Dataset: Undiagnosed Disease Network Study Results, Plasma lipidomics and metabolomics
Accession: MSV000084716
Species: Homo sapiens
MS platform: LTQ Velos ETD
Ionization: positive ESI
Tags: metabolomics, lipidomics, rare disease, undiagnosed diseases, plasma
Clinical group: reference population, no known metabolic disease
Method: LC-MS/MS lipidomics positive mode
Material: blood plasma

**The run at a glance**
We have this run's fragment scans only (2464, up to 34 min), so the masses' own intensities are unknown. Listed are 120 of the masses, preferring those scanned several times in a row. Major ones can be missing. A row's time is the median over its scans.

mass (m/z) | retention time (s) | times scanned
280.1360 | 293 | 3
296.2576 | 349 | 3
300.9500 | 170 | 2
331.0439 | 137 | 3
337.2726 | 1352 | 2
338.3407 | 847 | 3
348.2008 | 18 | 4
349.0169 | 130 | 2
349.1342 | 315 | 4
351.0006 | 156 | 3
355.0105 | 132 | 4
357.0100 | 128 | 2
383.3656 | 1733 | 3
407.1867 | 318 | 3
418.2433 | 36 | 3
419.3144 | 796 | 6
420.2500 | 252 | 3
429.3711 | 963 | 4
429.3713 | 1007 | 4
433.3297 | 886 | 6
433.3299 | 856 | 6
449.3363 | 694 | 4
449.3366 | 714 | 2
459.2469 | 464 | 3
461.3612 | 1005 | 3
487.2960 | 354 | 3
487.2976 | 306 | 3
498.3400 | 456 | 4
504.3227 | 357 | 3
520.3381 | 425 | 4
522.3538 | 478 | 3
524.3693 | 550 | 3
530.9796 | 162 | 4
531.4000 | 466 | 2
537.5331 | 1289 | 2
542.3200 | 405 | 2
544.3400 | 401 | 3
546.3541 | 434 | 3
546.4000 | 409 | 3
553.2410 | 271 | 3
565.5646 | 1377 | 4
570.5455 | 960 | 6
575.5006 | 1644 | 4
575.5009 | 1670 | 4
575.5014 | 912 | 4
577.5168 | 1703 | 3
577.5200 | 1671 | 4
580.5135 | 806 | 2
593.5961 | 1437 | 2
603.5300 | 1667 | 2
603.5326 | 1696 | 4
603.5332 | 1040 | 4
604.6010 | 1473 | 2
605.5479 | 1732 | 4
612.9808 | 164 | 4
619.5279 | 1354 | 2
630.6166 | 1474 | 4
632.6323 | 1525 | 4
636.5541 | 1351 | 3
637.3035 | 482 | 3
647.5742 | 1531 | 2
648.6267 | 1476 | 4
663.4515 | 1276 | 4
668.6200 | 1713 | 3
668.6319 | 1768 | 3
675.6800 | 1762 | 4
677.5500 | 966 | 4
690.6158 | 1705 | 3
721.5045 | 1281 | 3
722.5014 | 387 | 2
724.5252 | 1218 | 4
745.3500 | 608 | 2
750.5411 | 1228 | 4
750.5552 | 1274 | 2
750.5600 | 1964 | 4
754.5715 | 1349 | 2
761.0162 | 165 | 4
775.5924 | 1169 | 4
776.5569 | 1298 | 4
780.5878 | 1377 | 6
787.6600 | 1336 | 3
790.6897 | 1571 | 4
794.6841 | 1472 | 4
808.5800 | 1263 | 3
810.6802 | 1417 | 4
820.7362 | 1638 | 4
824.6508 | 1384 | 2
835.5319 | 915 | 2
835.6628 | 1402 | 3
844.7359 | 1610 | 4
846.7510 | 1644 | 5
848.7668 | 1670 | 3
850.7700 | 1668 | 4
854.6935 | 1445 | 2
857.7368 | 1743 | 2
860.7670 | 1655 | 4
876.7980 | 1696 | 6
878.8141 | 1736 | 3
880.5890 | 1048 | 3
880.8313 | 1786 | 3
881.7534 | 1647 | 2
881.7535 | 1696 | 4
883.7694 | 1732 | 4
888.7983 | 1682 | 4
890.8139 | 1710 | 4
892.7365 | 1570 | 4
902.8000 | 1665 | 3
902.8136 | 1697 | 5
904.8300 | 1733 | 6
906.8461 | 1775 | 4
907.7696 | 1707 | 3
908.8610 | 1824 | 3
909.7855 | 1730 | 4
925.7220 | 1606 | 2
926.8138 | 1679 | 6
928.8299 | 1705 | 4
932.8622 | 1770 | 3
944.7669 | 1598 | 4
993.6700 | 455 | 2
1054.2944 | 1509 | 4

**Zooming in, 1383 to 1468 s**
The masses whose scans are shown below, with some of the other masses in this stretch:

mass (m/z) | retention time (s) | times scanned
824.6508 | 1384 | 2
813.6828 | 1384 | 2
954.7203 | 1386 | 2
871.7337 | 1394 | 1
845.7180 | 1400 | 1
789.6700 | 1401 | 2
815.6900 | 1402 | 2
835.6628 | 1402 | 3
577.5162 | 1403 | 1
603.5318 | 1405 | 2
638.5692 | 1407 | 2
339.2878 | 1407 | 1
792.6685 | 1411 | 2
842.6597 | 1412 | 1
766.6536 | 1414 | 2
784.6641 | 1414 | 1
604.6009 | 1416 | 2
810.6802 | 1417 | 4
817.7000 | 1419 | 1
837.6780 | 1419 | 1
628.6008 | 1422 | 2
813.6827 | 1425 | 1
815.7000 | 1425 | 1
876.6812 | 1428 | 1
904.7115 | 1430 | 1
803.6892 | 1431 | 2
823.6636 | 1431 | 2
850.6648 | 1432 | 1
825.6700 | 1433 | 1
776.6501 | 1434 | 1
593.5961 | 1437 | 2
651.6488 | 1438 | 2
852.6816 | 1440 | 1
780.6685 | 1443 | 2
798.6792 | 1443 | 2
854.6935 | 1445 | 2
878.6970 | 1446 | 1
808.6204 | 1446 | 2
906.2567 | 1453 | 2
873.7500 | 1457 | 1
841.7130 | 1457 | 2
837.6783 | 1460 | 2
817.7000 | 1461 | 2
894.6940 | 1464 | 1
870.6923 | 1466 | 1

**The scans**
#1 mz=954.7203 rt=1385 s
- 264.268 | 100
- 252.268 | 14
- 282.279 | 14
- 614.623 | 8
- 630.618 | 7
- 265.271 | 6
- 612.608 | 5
A weak lead: Hex2Cer 42:2;O2, C54H101NO13, [M+H-H2O]+. Estimated probability 0.60.
Assigned peaks:
  252.268 = C17H34N+
  264.268 = C18H34N+
  282.279 = C18H36NO+
  612.608 = C42H78NO+
  614.623 = C42H80NO+
  630.618 = C42H80NO2+

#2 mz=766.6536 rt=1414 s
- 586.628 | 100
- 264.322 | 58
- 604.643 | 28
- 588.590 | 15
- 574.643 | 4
The ion is C46H88NO7+. This scan alone may not settle the call.

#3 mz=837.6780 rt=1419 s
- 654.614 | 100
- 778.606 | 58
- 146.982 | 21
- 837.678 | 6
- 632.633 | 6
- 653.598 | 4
Probably SM 42:1;O2, C47H95N2O6P, as [M+Na]+. Estimated probability 0.87.
Assigned peaks:
  146.982 = C2H5NaO4P+
  632.633 = C42H82NO2+
  654.614 = C42H81NNaO2+
  778.606 = C44H86NNaO6P+ (loss of C3H9N)
  837.678 = C47H95N2NaO6P+ precursor

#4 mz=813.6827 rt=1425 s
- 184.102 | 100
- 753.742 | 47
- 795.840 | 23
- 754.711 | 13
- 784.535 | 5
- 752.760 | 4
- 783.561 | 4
Probably SM 42:2;O2, C47H93N2O6P, as [M+H]+. This scan alone may not settle the call. Estimated probability 0.75.

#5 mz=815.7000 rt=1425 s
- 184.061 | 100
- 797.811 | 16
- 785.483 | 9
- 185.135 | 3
The ion is C47H96N2O6P+. This scan alone may not settle the call.

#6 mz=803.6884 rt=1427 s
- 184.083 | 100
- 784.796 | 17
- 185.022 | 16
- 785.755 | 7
Tentative composition C46H94N2O6P+. The selected precursor is its M+2 isotope peak. Estimated probability 0.52.

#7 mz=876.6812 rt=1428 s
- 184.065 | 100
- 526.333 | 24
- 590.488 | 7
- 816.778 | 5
Tentative composition C52H95NO7P+. This scan alone may not settle the call. Estimated probability 0.79.
Assigned peaks:
  590.488 = C33H69NO5P+

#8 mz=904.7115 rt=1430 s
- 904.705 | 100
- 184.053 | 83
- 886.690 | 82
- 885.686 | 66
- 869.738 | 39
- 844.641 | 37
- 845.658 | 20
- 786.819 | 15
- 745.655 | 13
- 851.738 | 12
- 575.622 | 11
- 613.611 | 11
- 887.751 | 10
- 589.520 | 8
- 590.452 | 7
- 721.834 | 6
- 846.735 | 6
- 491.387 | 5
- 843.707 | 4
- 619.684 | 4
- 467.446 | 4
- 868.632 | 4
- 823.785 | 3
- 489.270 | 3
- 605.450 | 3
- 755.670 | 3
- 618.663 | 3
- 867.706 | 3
Tentative composition C54H99NO7P+. This scan alone may not settle the call.

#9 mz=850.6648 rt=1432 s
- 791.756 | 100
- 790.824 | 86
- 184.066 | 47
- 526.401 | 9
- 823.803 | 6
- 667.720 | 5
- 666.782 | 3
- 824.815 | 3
Tentative composition C50H93NO7P+. Much of the strong signal is not assigned to this ion.

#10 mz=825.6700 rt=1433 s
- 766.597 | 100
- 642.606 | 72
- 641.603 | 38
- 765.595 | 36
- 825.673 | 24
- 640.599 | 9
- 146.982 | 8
Tentative composition C46H93N2NaO6P+. The selected precursor is its M+2 isotope peak.

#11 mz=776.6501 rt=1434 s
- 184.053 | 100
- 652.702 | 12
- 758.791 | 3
Likely formula C44H90NO7P ([M+H]+, ion C44H91NO7P+). Estimated probability 0.73. Class: Glycerophospholipids.

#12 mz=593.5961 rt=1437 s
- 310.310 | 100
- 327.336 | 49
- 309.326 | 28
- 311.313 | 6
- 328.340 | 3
[M+H]+ of C38H76N2O2; probably CCCCCCCCCCCCCCCCCC(=O)NCCNC(=O)CCCCCCCCCCCCCCCCC or a near isomer. Estimated probability 0.75. Class: Fatty Acyls.
Assigned peaks:
  309.326 = C20H41N2+
  310.310 = C20H40NO+
  327.336 = C20H43N2O+

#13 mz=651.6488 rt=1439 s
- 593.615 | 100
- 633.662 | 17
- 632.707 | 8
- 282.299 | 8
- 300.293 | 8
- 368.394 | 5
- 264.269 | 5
Likely inorganic or metal-containing ion. Estimated probability 0.80.

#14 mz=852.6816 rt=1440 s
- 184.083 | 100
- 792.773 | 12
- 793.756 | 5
Tentative composition C50H95NO7P+. This scan alone may not settle the call.

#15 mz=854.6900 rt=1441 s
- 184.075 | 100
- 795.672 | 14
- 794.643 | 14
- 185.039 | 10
Tentative composition C50H95NO7P+. The selected precursor is its M+2 isotope peak. Estimated probability 0.51.

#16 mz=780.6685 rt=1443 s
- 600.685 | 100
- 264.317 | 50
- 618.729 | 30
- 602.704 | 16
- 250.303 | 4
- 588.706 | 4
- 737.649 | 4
The ion is C47H90NO7+. This scan alone may not settle the call. Much of the strong signal is not assigned to this ion.

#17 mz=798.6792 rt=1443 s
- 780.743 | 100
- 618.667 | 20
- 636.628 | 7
The ion is C47H92NO8+. This scan alone may not settle the call. Much of the strong signal is not assigned to this ion.

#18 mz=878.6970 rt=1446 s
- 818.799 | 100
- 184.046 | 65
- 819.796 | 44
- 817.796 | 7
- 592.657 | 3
Tentative composition C52H97NO7P+. This scan alone may not settle the call. Much of the strong signal is not assigned to this ion.

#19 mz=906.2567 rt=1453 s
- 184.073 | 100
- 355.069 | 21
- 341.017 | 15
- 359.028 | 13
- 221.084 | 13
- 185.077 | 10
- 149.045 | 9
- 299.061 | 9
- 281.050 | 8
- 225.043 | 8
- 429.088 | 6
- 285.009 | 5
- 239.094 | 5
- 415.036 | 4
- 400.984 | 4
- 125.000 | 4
Likely siloxane background ion. Estimated probability 0.95.

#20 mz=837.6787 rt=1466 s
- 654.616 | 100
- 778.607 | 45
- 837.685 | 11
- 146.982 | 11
Probably SM 42:1;O2, C47H95N2O6P, as [M+Na]+. Estimated probability 0.83.
Assigned peaks:
  146.982 = C2H5NaO4P+
  778.607 = C44H86NNaO6P+ (loss of C3H9N)
  837.685 = C47H95N2NaO6P+ precursor

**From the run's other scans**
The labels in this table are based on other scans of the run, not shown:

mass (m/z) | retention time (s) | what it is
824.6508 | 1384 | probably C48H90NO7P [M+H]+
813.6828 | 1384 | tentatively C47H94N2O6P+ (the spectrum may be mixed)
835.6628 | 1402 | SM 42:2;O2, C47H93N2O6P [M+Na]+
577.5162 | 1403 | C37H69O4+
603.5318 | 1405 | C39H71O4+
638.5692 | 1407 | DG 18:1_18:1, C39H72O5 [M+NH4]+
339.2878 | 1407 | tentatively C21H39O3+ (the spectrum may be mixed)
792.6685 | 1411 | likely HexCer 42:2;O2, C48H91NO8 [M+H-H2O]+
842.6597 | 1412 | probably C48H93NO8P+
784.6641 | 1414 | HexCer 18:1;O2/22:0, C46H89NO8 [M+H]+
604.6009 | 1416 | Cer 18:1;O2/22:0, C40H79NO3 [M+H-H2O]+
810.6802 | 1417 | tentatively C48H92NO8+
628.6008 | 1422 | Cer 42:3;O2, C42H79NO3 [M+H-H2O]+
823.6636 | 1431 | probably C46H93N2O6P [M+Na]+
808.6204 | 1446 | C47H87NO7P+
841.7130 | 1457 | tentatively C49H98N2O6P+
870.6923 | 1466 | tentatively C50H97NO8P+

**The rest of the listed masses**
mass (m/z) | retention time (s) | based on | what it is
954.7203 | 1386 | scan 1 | tentatively Hex2Cer 42:2;O2, C54H101NO13 [M+H-H2O]+
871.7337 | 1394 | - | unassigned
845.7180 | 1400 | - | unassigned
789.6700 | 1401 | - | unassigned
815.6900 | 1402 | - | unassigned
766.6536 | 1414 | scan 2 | probably C46H88NO7+
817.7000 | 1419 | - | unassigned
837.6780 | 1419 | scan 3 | likely SM 42:1;O2, C47H95N2O6P [M+Na]+
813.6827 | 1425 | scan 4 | likely SM 42:2;O2, C47H93N2O6P [M+H]+
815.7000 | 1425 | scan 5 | probably C47H96N2O6P+
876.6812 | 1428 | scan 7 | tentatively C52H95NO7P+
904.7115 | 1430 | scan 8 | tentatively C54H99NO7P+
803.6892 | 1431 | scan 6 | perhaps an isotope peak of C46H94N2O6P+
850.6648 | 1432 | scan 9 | tentatively C50H93NO7P+ (the spectrum may be mixed)
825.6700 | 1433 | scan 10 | perhaps an isotope peak of C46H93N2NaO6P+
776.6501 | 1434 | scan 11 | probably C44H90NO7P [M+H]+
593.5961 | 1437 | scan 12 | likely CCCCCCCCCCCCCCCCCC(=O)NCCNC(=O)CCCCCCCCCCCCCCCCC or an isomer, C38H76N2O2 [M+H]+, usually a lab contaminant
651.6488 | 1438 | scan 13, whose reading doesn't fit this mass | unassigned
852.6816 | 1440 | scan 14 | tentatively C50H95NO7P+
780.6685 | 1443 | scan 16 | probably C47H90NO7+ (the spectrum may be mixed)
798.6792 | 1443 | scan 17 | probably C47H92NO8+ (the spectrum may be mixed)
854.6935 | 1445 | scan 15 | perhaps an isotope peak of C50H95NO7P+
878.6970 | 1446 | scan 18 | tentatively C52H97NO7P+ (the spectrum may be mixed)
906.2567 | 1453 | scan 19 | probably a siloxane background ion
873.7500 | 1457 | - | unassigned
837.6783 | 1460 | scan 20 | likely SM 42:1;O2, C47H95N2O6P [M+Na]+
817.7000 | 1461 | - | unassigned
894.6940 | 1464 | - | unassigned